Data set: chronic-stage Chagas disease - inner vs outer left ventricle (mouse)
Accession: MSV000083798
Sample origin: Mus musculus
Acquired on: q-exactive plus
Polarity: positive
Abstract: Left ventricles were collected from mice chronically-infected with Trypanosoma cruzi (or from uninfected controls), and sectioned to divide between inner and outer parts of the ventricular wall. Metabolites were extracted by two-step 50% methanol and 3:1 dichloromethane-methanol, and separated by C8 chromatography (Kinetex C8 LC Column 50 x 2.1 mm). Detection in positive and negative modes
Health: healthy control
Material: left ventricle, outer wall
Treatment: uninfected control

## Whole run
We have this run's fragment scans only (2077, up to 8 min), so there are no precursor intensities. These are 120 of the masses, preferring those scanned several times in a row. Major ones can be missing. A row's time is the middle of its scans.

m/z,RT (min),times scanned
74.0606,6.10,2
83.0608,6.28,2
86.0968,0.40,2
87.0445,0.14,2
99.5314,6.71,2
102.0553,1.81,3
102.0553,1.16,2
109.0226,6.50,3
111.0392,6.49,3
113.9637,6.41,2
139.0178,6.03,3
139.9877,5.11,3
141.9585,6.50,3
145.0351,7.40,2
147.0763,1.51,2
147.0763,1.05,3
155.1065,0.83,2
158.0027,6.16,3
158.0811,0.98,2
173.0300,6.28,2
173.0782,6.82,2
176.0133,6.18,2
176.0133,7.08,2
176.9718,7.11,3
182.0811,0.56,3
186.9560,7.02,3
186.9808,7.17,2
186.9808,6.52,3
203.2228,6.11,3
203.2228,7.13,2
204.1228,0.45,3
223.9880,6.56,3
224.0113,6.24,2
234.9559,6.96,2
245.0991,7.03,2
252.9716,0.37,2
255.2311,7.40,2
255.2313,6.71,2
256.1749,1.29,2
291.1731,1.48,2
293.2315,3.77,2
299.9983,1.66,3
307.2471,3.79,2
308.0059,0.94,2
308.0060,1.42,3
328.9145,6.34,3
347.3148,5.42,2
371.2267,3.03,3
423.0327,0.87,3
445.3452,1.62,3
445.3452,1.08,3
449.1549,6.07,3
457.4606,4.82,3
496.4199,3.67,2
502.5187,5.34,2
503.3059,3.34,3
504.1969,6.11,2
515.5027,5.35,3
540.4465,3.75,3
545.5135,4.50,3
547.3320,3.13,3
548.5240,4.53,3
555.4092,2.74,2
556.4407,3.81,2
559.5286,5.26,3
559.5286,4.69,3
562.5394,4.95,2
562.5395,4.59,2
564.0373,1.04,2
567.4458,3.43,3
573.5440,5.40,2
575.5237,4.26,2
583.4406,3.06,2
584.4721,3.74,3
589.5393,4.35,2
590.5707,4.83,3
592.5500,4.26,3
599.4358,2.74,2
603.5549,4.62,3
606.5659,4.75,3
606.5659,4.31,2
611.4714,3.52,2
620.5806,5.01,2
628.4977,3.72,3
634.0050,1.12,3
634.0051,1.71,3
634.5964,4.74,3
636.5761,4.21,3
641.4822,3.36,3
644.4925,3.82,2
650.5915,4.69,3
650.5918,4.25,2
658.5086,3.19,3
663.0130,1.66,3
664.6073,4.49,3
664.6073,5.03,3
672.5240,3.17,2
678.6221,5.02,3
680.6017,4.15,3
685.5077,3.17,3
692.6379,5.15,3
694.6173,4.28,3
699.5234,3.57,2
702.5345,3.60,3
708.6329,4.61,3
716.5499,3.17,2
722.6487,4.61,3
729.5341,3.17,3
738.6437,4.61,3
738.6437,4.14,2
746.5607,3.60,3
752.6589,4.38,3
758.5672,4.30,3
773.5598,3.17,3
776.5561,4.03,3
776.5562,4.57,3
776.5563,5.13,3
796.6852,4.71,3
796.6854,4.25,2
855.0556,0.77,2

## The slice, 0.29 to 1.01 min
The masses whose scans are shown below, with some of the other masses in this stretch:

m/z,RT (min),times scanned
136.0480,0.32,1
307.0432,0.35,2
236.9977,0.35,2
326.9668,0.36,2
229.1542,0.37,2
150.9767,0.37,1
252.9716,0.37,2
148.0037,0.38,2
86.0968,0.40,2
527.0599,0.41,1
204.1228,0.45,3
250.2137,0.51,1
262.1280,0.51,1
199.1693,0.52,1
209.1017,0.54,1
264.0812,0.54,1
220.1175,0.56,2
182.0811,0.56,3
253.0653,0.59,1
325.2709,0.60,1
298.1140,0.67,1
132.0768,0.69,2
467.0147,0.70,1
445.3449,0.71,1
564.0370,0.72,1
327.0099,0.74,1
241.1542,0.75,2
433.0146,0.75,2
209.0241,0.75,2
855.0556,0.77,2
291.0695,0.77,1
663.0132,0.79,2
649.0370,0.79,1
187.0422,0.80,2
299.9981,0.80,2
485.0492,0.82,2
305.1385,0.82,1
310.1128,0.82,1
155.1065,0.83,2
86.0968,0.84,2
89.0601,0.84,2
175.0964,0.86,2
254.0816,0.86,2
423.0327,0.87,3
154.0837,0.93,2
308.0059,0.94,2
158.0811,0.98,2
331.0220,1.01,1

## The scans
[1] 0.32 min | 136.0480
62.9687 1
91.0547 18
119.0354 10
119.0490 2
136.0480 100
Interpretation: Best ion formula, uncertain: C4H7N3NaO+. This ion alone may not settle the call.

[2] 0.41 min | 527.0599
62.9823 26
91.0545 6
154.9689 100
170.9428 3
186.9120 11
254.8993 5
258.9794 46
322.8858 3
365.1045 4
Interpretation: Reads as inorganic or metal-containing ion.

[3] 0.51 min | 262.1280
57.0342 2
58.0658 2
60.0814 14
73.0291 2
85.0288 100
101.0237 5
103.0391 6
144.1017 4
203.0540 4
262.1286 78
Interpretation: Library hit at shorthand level: CAR 4:1;O2 | C11H19NO6 | [M+H]+.
Fragment ions: m/z 57.0342 C3H5O+ | m/z 60.0814 C3H10N+ | m/z 73.0291 C3H5O2+ | m/z 85.0288 C4H5O2+ | m/z 101.0237 C4H5O3+ | m/z 103.0391 C4H7O3+ | m/z 144.1017 C7H14NO2+ | m/z 262.1286 C11H20NO6+ (precursor)

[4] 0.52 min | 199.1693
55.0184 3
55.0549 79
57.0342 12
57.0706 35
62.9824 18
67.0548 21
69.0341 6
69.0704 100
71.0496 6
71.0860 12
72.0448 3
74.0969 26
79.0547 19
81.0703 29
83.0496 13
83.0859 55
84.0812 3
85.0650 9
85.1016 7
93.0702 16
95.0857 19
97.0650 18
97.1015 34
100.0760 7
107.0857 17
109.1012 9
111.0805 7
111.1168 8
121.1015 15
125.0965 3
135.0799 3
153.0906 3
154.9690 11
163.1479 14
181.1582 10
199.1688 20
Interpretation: C12H23O2+; most likely C12H22O2 as [M+H]+. No structure assigned.
Fragment ions: m/z 55.0549 C4H7+ | m/z 57.0342 C3H5O+ | m/z 57.0706 C4H9+ | m/z 67.0548 C5H7+ | m/z 69.0341 C4H5O+ | m/z 69.0704 C5H9+ | m/z 71.0496 C4H7O+ | m/z 71.0860 C5H11+ | m/z 79.0547 C6H7+ | m/z 81.0703 C6H9+ | m/z 83.0496 C5H7O+ | m/z 83.0859 C6H11+ | m/z 85.0650 C5H9O+ | m/z 85.1016 C6H13+ | m/z 93.0702 C7H9+ | m/z 95.0857 C7H11+ | m/z 97.0650 C6H9O+ | m/z 97.1015 C7H13+ | m/z 107.0857 C8H11+ | m/z 109.1012 C8H13+ loss of C4H10O2 | m/z 111.0805 C7H11O+ loss of C5H12O | m/z 111.1168 C8H15+ loss of C4H8O2 | m/z 121.1015 C9H13+ | m/z 163.1479 C12H19+ loss of 2 H2O | m/z 181.1582 C12H21O+ loss of H2O | m/z 199.1688 C12H23O2+ (precursor)

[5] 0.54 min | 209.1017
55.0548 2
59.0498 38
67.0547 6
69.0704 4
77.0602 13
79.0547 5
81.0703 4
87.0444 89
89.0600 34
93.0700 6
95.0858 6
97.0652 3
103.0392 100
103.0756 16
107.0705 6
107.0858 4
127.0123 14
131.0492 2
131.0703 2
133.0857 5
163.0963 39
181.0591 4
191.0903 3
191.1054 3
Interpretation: Ion formula C8H17O6+; adduct and structure open.
Fragment ions: m/z 59.0498 C3H7O+ | m/z 67.0547 C5H7+ | m/z 77.0602 C3H9O2+ | m/z 79.0547 C6H7+ | m/z 81.0703 C6H9+ | m/z 87.0444 C4H7O2+ | m/z 89.0600 C4H9O2+ | m/z 93.0700 C7H9+ | m/z 95.0858 C7H11+ | m/z 103.0392 C4H7O3+ | m/z 103.0756 C5H11O2+ | m/z 107.0705 C4H11O3+ | m/z 163.0963 C7H15O4+ loss of CH2O2

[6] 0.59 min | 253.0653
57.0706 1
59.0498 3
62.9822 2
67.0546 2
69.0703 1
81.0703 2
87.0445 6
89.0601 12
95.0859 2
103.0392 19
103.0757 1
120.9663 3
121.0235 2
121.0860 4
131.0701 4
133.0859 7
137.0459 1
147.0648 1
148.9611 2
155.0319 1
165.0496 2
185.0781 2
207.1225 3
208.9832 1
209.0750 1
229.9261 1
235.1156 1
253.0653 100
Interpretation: Small ions: 95.0859 C7H11+, 87.0445 C4H7O2+, 81.0703 C6H9+, 69.0703 C5H9+, 67.0546 C5H7+, 59.0498 C3H7O+, 57.0706 C4H9+. Ranked ion formulas (unconfirmed): C7H13N2O8+ 0.15; C9H18O4PS+ 0.15.

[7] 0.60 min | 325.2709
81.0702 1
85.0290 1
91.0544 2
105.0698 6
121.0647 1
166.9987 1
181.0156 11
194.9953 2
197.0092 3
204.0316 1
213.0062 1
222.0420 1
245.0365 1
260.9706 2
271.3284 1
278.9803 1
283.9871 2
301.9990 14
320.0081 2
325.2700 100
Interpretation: Small ions: 121.0647 C8H9O+, 105.0698 C8H9+, 91.0544 C7H7+, 85.0290 C4H5O2+, 81.0702 C6H9+.

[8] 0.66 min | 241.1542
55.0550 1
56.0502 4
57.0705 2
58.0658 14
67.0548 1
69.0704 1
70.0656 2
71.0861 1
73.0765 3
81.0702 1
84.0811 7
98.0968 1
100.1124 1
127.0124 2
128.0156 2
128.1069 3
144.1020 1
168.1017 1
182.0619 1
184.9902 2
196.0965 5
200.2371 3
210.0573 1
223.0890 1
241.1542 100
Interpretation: Ion formula C12H21N2O3+; adduct and structure open.
Fragment ions: m/z 55.0550 C4H7+ | m/z 56.0502 C3H6N+ | m/z 57.0705 C4H9+ | m/z 58.0658 C3H8N+ | m/z 67.0548 C5H7+ | m/z 69.0704 C5H9+ | m/z 70.0656 C4H8N+ | m/z 71.0861 C5H11+ | m/z 73.0765 C3H9N2+ | m/z 81.0702 C6H9+ | m/z 84.0811 C5H10N+ | m/z 98.0968 C6H12N+ | m/z 100.1124 C6H14N+ | m/z 128.1069 C7H14NO+ | m/z 144.1020 C7H14NO2+ loss of C5H7NO | m/z 168.1017 C9H14NO2+ loss of C3H7NO | m/z 196.0965 C10H14NO3+ loss of C2H7N | m/z 241.1542 C12H21N2O3+ (precursor)

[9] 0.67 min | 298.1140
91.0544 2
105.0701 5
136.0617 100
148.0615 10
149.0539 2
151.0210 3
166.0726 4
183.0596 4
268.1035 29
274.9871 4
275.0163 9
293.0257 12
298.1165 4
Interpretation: Ion formula C11H16N5O5+; adduct and structure open.
Fragment ions: m/z 105.0701 C8H9+ | m/z 136.0617 C5H6N5+ | m/z 268.1035 C10H14N5O4+ loss of CH2O | m/z 298.1165 C11H16N5O5+ (precursor)

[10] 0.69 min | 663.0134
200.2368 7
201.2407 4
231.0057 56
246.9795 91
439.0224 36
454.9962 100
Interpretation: Ranked ion formulas (unconfirmed): C28H17NaO16P+ 0.52; C23H21O19P2+ 0.19. If right, neutral C28H17O16P, [M+Na]+.

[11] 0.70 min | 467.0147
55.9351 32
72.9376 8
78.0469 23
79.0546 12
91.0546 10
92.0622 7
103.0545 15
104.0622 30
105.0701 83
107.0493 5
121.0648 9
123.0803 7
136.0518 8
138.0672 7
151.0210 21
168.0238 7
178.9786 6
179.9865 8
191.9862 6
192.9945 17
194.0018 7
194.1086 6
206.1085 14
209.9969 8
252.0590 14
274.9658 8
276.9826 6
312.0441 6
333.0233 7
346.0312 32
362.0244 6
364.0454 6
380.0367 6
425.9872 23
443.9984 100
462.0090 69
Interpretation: Reads as iron adduct ion (FeC17H17NO11+).

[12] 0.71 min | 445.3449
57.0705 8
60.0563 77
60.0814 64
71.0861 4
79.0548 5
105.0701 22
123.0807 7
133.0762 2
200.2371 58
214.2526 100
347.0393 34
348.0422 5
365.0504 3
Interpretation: Small ions: 123.0807 C8H11O+, 105.0701 C8H9+, 60.0814 C3H10N+, 57.0705 C4H9+.

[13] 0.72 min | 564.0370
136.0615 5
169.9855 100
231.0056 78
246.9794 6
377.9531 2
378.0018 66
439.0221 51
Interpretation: Not annotated.

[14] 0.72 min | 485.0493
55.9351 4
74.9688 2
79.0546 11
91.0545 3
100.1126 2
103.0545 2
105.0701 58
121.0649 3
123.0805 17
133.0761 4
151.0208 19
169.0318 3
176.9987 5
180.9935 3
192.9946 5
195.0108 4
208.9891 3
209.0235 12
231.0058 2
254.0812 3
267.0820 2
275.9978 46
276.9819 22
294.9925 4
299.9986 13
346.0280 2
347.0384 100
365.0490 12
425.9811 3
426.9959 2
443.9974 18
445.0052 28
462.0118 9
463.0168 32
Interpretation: Small ions: 123.0805 C8H11O+, 105.0701 C8H9+, 79.0546 C6H7+.

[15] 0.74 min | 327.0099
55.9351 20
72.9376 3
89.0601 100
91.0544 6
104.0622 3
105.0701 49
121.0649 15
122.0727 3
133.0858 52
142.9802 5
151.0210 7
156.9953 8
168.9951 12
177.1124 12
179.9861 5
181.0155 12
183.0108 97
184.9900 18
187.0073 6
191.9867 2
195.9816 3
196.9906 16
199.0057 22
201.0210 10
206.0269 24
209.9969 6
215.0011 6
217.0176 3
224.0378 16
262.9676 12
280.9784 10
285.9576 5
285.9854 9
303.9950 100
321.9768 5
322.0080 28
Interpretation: Reads as iron adduct ion (FeC11H15N2O4S+).

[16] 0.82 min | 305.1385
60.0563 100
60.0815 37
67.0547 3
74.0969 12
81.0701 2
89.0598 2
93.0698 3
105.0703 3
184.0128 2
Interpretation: Small ions: 74.0969 C4H12N+, 60.0815 C3H10N+. Ranked ion formulas (unconfirmed): C18H17N4O+ 0.08.

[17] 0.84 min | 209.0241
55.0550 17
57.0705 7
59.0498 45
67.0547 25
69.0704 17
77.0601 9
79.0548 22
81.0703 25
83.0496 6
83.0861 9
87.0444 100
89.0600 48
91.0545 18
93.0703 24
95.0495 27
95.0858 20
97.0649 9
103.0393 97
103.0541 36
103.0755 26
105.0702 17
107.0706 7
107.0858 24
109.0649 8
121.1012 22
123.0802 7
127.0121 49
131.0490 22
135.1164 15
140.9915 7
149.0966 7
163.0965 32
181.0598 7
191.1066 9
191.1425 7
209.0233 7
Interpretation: C8H10NaO3S+; most likely C8H10O3S as [M+Na]+. No structure assigned. Likely class: Benzene and substituted derivatives. This ion alone may not settle the call.
Fragment ions: m/z 55.0550 C4H7+ | m/z 57.0705 C4H9+ | m/z 59.0498 C3H7O+ | m/z 67.0547 C5H7+ | m/z 69.0704 C5H9+ | m/z 79.0548 C6H7+ | m/z 81.0703 C6H9+ | m/z 83.0496 C5H7O+ | m/z 87.0444 C4H7O2+ | m/z 89.0600 C4H9O2+ | m/z 91.0545 C7H7+ | m/z 93.0703 C7H9+ | m/z 95.0495 C6H7O+ | m/z 97.0649 C6H9O+ | m/z 103.0393 C4H7O3+ | m/z 103.0541 C8H7+ | m/z 105.0702 C8H9+ | m/z 109.0649 C7H9O+ loss of CHNaO2S | m/z 209.0233 C8H10NaO3S+ (precursor)

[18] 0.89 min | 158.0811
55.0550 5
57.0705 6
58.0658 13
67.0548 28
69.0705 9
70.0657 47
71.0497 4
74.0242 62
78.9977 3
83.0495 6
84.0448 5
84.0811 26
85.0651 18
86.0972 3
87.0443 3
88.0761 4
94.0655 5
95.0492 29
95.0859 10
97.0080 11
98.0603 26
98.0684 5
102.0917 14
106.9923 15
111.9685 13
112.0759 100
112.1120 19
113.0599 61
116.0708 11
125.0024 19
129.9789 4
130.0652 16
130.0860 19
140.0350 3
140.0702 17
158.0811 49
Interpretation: Ion formula C7H12NO3+; adduct and structure open.
Fragment ions: m/z 55.0550 C4H7+ | m/z 57.0705 C4H9+ | m/z 58.0658 C3H8N+ | m/z 67.0548 C5H7+ loss of C2H5NO3 | m/z 69.0705 C5H9+ loss of C2H3NO3 | m/z 70.0657 C4H8N+ loss of C3H4O3 | m/z 74.0242 C2H4NO2+ loss of C5H8O | m/z 83.0495 C5H7O+ loss of C2H5NO2 | m/z 84.0448 C4H6NO+ loss of C3H6O2 | m/z 84.0811 C5H10N+ loss of C2H2O3 | m/z 85.0651 C5H9O+ loss of C2H3NO2 | m/z 88.0761 C4H10NO+ loss of C3H2O2 | m/z 94.0655 C6H8N+ loss of CH2O2 + H2O | m/z 95.0492 C6H7O+ loss of CH5NO2 | m/z 98.0603 C5H8NO+ loss of C2H4O2 | m/z 102.0917 C5H12NO+ loss of C2O2 | m/z 112.0759 C6H10NO+ loss of CH2O2 | m/z 113.0599 C6H9O2+ loss of CH3NO | m/z 116.0708 C5H10NO2+ loss of C2H2O | m/z 130.0860 C6H12NO2+ loss of CO | m/z 140.0702 C7H10NO2+ loss of H2O | m/z 158.0811 C7H12NO3+ (precursor)

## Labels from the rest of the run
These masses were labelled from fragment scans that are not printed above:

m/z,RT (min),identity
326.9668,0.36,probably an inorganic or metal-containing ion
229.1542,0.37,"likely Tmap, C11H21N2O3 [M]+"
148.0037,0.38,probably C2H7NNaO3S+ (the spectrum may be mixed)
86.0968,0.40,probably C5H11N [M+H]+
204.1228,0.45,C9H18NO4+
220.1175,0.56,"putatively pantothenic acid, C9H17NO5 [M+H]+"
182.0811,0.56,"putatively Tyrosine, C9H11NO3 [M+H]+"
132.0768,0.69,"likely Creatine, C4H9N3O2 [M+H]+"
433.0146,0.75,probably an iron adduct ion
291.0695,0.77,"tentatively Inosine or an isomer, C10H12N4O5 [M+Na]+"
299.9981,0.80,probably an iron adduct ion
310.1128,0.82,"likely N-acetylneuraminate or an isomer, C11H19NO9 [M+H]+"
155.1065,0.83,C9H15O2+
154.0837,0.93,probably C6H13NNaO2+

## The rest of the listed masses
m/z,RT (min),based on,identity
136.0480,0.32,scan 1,tentatively C4H7N3NaO+
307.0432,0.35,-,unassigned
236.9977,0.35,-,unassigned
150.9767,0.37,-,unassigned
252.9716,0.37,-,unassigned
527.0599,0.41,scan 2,probably an inorganic or metal-containing ion
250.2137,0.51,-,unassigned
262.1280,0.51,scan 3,"putatively CAR 4:1;O2, C11H19NO6 [M+H]+"
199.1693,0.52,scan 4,probably C12H22O2 [M+H]+
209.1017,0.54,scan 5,C8H17O6+
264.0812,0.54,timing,probably [M+2Na-H]+ of the molecule that gives 220.1175 (putatively pantothenic acid)
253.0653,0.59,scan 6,unassigned
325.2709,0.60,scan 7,unassigned
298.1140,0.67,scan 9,C11H16N5O5+
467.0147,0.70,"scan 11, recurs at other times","probably an iron adduct ion (perhaps background, or a peak's tail)"
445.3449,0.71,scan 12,unassigned
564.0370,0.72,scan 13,unassigned
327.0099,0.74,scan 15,probably an iron adduct ion
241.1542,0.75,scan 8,C12H21N2O3+
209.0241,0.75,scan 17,probably C8H10O3S [M+Na]+
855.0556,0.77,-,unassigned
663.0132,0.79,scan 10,unassigned
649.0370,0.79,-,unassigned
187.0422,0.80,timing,probably [M+H]+ of the molecule that gives 209.0241 (C8H10O3S)
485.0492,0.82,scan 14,unassigned
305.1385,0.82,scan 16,unassigned
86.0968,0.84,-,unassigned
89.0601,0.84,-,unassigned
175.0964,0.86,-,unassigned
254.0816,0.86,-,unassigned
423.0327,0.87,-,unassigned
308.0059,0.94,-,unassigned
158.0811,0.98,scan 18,C7H12NO3+
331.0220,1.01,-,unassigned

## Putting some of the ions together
- At 0.56 min, 2 masses probably come from one molecule, putatively pantothenic acid (C9H17NO5): 220.1175 [M+H]+ and 264.0812 [M+2Na-H]+.
- At 0.75 min, 2 masses probably come from one molecule, C8H10O3S: 209.0241 [M+Na]+ and 187.0422 [M+H]+.